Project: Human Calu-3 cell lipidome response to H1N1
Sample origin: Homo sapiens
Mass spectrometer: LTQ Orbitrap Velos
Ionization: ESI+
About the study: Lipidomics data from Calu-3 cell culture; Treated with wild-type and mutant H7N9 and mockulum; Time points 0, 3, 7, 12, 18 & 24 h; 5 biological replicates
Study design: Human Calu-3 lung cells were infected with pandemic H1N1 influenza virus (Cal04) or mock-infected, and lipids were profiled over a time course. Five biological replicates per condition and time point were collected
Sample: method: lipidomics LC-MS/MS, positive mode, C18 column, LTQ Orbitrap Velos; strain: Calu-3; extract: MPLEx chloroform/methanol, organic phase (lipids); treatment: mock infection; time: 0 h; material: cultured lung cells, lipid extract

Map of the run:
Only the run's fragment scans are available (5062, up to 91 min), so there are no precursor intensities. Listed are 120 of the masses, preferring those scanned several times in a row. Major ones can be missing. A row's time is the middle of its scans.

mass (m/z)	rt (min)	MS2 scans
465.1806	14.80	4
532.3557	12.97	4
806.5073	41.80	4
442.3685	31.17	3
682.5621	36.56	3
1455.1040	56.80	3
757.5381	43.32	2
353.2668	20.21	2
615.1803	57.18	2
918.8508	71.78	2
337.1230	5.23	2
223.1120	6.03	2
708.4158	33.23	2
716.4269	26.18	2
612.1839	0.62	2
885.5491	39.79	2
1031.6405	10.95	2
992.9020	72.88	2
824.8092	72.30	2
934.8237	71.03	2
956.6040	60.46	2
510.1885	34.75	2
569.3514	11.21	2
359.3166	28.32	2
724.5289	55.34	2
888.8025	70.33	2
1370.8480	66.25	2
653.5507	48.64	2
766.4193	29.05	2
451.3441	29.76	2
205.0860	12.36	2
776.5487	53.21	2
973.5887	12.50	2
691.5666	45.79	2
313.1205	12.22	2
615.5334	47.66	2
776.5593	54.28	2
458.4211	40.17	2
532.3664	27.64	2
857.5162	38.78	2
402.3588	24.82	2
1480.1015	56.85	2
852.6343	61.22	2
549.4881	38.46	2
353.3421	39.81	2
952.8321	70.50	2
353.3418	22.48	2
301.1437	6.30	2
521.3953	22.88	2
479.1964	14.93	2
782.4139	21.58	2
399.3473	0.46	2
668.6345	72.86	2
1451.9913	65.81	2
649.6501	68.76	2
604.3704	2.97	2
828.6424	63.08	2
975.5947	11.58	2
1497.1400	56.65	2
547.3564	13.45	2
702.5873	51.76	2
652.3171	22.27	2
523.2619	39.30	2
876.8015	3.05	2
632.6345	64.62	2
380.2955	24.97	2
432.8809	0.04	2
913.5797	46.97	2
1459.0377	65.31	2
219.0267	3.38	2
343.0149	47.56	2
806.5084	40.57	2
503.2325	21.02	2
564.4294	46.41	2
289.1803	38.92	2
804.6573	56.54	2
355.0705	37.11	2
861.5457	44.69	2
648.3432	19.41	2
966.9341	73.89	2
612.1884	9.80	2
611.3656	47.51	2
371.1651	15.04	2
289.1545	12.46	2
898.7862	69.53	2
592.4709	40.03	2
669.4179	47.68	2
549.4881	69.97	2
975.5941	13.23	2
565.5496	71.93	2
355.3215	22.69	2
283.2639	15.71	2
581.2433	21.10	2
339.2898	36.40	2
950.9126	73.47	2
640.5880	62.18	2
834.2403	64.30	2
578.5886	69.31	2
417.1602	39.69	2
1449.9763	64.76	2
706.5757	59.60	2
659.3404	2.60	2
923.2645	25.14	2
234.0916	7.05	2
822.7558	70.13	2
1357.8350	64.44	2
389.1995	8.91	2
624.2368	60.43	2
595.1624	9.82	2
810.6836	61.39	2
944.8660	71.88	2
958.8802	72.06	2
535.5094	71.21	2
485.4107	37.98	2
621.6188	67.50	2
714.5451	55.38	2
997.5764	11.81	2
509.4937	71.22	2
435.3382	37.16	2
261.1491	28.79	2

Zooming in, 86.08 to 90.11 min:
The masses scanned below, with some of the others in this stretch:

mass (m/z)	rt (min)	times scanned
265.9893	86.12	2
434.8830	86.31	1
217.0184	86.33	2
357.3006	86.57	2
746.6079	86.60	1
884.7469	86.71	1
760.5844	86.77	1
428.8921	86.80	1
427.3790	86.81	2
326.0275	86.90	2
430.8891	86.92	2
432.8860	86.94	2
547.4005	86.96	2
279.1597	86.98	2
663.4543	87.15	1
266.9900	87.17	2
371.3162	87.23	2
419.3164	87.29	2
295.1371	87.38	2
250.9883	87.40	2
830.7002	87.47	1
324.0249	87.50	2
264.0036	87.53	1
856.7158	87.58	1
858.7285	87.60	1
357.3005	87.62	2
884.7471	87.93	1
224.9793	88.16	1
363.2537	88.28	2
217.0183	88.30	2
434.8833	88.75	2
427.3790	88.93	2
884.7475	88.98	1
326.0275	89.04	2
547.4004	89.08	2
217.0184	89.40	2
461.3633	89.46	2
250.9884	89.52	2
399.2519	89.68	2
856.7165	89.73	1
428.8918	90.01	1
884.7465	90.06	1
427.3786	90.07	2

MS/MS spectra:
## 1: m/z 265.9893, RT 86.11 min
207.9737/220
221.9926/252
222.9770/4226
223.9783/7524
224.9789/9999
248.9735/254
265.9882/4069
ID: Reads as inorganic or metal-containing ion.

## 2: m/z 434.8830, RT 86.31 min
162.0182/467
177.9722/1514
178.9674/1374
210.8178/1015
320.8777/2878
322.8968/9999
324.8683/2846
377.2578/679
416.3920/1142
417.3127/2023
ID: Reads as inorganic or metal-containing ion. A better scan would help confirm this.

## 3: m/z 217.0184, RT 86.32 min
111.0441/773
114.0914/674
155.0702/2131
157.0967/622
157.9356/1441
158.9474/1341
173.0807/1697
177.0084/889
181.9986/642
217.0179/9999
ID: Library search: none. No confident formula. By mass alone: 111.0441 C6H7O2+.

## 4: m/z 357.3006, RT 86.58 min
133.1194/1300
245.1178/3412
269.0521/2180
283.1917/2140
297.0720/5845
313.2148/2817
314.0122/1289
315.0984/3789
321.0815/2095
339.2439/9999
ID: Ion formula probably C21H41O4+. A better scan would help confirm this.

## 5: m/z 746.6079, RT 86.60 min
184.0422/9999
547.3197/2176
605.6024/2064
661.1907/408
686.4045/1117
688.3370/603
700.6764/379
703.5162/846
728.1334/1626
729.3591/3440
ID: Ion formula probably C42H85NO7P+. A better scan would help confirm this.

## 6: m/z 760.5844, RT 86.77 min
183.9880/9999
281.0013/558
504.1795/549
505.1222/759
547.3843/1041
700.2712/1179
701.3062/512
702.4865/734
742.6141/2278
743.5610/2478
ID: Ion formula probably C42H83NO8P+.

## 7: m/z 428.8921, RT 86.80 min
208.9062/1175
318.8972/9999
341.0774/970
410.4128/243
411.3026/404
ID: Reads as inorganic or metal-containing ion.

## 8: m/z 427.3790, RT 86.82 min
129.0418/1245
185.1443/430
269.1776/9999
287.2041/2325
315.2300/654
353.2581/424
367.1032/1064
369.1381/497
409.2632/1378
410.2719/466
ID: Ion formula C26H51O4+; adduct and structure open. A better scan would help confirm this. Some main peaks are unassigned, so the spectrum may be mixed.

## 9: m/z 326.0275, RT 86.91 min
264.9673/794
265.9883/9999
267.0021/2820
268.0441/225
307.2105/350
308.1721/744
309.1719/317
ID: Reads as inorganic or metal-containing ion. A better scan would help confirm this.

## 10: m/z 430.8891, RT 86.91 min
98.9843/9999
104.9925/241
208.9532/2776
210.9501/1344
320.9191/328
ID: Reads as inorganic or metal-containing ion.

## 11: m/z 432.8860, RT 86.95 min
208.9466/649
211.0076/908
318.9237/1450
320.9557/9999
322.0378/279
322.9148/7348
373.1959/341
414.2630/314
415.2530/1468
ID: Reads as inorganic or metal-containing ion.

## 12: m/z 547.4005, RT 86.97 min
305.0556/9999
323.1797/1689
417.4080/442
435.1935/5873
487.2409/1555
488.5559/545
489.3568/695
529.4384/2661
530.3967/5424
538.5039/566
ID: Ion formula C33H55O6+; adduct and structure open. A better scan would help confirm this. Some main peaks are unassigned, so the spectrum may be mixed.

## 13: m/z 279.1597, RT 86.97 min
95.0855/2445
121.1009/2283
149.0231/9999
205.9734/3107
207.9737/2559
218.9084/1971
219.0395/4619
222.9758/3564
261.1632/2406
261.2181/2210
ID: Ion formula C16H23O4+; adduct and structure open.

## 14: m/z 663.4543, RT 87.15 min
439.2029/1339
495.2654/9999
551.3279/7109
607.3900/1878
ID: [M+H]+ of C42H63O4P, probably Tris(2,4-di-tert-butylphenyl)phosphate, CC(C)(C)c1ccc(OP(=O)(Oc2ccc(C(C)(C)C)cc2C(C)(C)C)Oc2ccc(C(C)(C)C)cc2C(C)(C)C)c(C(C)(C)C)c1. Class: Organic phosphoric acids and derivatives.
Assigned peaks: 439.2029 = C26H32O4P+; 495.2654 = C30H40O4P+; 551.3279 = C34H48O4P+; 607.3900 = C38H56O4P+ (C4H8 lost)
Chance of each structure for C42H63O4P [M+H]+: Tris(2,4-di-tert-butylphenyl)phosphate, CC(C)(C)c1ccc(OP(=O)(Oc2ccc(C(C)(C)C)cc2C(C)(C)C)Oc2ccc(C(C)(C)C)cc2C(C)(C)C)c(C(C)(C)C)c1: 0.80; tris(3,5-ditert-butylphenyl) phosphate, CC(C)(C)c1cc(OP(=O)(Oc2cc(C(C)(C)C)cc(C(C)(C)C)c2)Oc2cc(C(C)(C)C)cc(C(C)(C)C)c2)cc(C(C)(C)C)c1: 0.04; not listed: 0.16

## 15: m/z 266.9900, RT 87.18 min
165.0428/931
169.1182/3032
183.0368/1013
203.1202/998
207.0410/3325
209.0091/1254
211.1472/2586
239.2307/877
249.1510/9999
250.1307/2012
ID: Reads as inorganic or metal-containing ion. A better scan would help confirm this.

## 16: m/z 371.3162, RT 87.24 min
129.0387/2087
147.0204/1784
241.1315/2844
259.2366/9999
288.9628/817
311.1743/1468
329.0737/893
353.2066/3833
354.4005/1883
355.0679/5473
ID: Ion formula C22H43O4+; adduct and structure open. A better scan would help confirm this. Some main peaks are unassigned, so the spectrum may be mixed.

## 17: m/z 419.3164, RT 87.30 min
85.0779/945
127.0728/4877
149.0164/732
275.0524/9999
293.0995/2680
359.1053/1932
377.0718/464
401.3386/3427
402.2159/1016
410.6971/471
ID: Ion formula probably C26H43O4+. A better scan would help confirm this. Some main peaks are unassigned, so the spectrum may be mixed.

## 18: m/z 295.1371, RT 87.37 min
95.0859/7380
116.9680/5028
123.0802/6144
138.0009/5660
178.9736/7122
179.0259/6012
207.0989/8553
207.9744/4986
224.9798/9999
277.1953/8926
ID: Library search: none. No confident formula. By mass alone: 95.0859 C7H11+.

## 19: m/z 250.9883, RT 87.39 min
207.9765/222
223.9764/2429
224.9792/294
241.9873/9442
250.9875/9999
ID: Reads as inorganic or metal-containing ion.

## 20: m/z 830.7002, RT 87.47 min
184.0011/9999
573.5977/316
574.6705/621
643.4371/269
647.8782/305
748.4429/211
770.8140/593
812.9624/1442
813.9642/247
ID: Ion formula probably C48H97NO7P+. Class: Glycerophospholipids.
Assigned peaks: 184.0011 = C3H7NO6P+

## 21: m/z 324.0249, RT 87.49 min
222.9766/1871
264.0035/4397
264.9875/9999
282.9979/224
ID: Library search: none. Ranked ion formulas (unconfirmed): C8H16KNO8P+ 0.72. If right, neutral C8H16NO8P, [M+K]+. If C8H16KNO8P+: fragments: 264.9875 C6H11KO7P+, 264.0035 C6H12KNO6P+, 222.9766 C4H9KO6P+. Neutral losses: C2H4O2 to 264.0035.

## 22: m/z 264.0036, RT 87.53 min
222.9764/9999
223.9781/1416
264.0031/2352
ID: Reads as inorganic or metal-containing ion.

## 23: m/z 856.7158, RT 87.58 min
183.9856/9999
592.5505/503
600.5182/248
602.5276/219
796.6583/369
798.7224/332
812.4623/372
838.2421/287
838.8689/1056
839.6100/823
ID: Ion formula probably C50H99NO7P+. A better scan would help confirm this. Some main peaks are unassigned, so the spectrum may be mixed.

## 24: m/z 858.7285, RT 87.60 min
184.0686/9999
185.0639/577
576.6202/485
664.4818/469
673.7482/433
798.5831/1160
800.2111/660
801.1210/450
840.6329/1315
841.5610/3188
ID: Ion formula probably C50H101NO7P+. Another ion of the same compound would help confirm this.

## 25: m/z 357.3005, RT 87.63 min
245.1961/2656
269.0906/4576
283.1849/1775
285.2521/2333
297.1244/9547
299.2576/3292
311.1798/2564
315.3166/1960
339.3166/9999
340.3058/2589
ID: Ion formula probably C21H41O4+.

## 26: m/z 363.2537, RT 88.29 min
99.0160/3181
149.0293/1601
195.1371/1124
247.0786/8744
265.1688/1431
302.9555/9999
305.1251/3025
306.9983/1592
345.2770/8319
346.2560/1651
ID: Ion formula probably C22H35O4+. Some main peaks are unassigned, so the spectrum may be mixed.

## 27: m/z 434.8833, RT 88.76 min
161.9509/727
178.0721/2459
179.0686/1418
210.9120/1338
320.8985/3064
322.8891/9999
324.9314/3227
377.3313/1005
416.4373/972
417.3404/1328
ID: Reads as inorganic or metal-containing ion. A better scan would help confirm this.

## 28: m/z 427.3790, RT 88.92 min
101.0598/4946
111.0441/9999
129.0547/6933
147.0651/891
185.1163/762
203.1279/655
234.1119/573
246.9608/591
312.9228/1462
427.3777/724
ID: Likely formula C26H50O4 ([M+H]+, ion C26H51O4+). Class: Fatty Acyls.
Assigned peaks: 101.0598 = C5H9O2+; 111.0441 = C6H7O2+; 129.0547 = C6H9O3+; 147.0651 = C6H11O4+; 203.1279 = C10H19O4+; 427.3777 = C26H51O4+ precursor
Chance of each structure for C26H50O4 [M+H]+: bis(8-methylnonyl) hexanedioate, CC(C)CCCCCCCOC(=O)CCCCC(=O)OCCCCCCCC(C)C: 0.21; didecyl hexanedioate, CCCCCCCCCCOC(=O)CCCCC(=O)OCCCCCCCCCC: 0.08; bis(5-methyl-2-propan-2-ylhexyl) hexanedioate, CC(C)CCC(COC(=O)CCCCC(=O)OCC(CCC(C)C)C(C)C)C(C)C: 0.03; not listed: 0.68

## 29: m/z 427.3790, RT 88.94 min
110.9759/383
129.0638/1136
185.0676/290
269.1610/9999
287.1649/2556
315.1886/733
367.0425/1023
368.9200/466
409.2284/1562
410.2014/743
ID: Ion formula C26H51O4+; adduct and structure open. A better scan would help confirm this. Some main peaks are unassigned, so the spectrum may be mixed.

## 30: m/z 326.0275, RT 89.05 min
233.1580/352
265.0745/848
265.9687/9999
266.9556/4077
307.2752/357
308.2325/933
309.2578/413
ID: Reads as inorganic or metal-containing ion. A better scan would help confirm this.

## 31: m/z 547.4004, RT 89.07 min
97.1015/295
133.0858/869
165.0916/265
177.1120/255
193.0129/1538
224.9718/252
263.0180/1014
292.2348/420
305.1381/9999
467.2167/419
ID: Likely formula C33H54O6 ([M+H]+, ion C33H55O6+). Class: Benzene and substituted derivatives.
Assigned peaks: 193.0129 = C9H5O5+; 305.1381 = C17H21O5+
Chance of each structure for C33H54O6 [M+H]+: Tris(2-ethylhexyl)trimellitate, CCCCC(CC)COC(=O)c1ccc(C(=O)OCC(CC)CCCC)c(C(=O)OCC(CC)CCCC)c1: 0.25; trioctyl benzene-1,2,4-tricarboxylate, CCCCCCCCOC(=O)c1ccc(C(=O)OCCCCCCCC)c(C(=O)OCCCCCCCC)c1: 0.19; tris(6-methylheptyl) benzene-1,2,4-tricarboxylate, CC(C)CCCCCOC(=O)c1ccc(C(=O)OCCCCCC(C)C)c(C(=O)OCCCCCC(C)C)c1: 0.05; not listed: 0.51

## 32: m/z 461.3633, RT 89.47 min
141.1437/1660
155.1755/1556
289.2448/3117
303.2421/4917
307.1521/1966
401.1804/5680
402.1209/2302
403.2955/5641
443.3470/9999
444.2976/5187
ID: Ion formula probably C29H49O4+.

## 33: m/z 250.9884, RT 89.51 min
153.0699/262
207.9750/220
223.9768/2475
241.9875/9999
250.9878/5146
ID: Reads as inorganic or metal-containing ion.

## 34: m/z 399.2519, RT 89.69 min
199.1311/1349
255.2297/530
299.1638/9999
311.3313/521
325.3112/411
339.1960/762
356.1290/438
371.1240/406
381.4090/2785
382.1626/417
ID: Ion formula probably C18H40O7P+. A better scan would help confirm this.

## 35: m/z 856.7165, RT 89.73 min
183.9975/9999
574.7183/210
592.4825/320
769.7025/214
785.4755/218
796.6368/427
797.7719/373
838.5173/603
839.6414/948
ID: Ion formula probably C52H94N3O6+. Another ion of the same compound would help confirm this.

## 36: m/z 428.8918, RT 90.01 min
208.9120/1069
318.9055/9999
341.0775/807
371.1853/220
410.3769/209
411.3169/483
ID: Reads as inorganic or metal-containing ion.

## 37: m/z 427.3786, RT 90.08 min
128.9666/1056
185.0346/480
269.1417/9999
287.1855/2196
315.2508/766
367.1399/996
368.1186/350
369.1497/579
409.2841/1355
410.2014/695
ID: Ion formula C26H51O4+; adduct and structure open. A better scan would help confirm this. Some main peaks are unassigned, so the spectrum may be mixed.

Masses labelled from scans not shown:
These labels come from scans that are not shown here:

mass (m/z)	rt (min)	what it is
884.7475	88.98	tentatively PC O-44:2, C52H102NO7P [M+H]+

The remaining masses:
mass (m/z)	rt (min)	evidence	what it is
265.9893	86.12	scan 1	probably an inorganic or metal-containing ion
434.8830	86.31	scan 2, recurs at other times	probably an inorganic or metal-containing ion (perhaps background, or a peak's tail)
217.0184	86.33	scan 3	unassigned
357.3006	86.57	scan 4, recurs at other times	tentatively C21H41O4+ (perhaps background, or a peak's tail)
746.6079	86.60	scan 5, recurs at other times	tentatively C42H85NO7P+ (perhaps background, or a peak's tail)
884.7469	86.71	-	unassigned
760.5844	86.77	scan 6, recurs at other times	tentatively C42H83NO8P+ (perhaps background, or a peak's tail)
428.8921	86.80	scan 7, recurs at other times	probably an inorganic or metal-containing ion (perhaps background, or a peak's tail)
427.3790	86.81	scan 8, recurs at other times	probably C26H51O4+ (the spectrum may be mixed) (perhaps background, or a peak's tail)
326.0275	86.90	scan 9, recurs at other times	probably an inorganic or metal-containing ion (perhaps background, or a peak's tail)
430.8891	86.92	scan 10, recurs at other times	probably an inorganic or metal-containing ion (perhaps background, or a peak's tail)
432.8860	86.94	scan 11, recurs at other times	probably an inorganic or metal-containing ion (perhaps background, or a peak's tail)
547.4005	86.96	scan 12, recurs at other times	probably C33H55O6+ (the spectrum may be mixed) (perhaps background, or a peak's tail)
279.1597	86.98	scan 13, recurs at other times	probably C16H23O4+ (perhaps background, or a peak's tail)
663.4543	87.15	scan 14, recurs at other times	likely Tris(2,4-di-tert-butylphenyl)phosphate, C42H63O4P [M+H]+, usually a lab contaminant (perhaps background, or a peak's tail)
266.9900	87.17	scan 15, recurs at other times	probably an inorganic or metal-containing ion (perhaps background, or a peak's tail)
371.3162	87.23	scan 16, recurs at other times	probably C22H43O4+ (the spectrum may be mixed) (perhaps background, or a peak's tail)
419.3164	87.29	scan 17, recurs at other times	tentatively C26H43O4+ (the spectrum may be mixed) (perhaps background, or a peak's tail)
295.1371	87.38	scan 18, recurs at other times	unassigned (perhaps background, or a peak's tail)
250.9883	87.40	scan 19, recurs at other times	probably an inorganic or metal-containing ion (perhaps background, or a peak's tail)
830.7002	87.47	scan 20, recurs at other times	tentatively C48H97NO7P+ (perhaps background, or a peak's tail)
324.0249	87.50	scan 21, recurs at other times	unassigned (perhaps background, or a peak's tail)
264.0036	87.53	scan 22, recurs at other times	probably an inorganic or metal-containing ion (perhaps background, or a peak's tail)
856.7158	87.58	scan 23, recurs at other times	tentatively C50H99NO7P+ (the spectrum may be mixed) (perhaps background, or a peak's tail)
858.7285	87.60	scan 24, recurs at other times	tentatively C50H101NO7P+ (perhaps background, or a peak's tail)
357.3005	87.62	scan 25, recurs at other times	tentatively C21H41O4+ (perhaps background, or a peak's tail)
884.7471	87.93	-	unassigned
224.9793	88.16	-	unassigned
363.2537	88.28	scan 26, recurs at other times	tentatively C22H35O4+ (the spectrum may be mixed) (perhaps background, or a peak's tail)
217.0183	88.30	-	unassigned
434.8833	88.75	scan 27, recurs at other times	probably an inorganic or metal-containing ion (perhaps background, or a peak's tail)
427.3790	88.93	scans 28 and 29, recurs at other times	probably C26H50O4 [M+H]+ (perhaps background, or a peak's tail)
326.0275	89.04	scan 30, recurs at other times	probably an inorganic or metal-containing ion (perhaps background, or a peak's tail)
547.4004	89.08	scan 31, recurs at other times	probably C33H54O6 [M+H]+ (perhaps background, or a peak's tail)
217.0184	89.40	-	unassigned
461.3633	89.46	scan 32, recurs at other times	tentatively C29H49O4+ (perhaps background, or a peak's tail)
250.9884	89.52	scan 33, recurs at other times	probably an inorganic or metal-containing ion (perhaps background, or a peak's tail)
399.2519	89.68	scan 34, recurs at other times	tentatively C18H40O7P+ (perhaps background, or a peak's tail)
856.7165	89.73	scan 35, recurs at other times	tentatively C52H94N3O6+ (perhaps background, or a peak's tail)
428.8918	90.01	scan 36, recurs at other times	probably an inorganic or metal-containing ion (perhaps background, or a peak's tail)
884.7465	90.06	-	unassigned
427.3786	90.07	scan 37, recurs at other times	probably C26H51O4+ (the spectrum may be mixed) (perhaps background, or a peak's tail)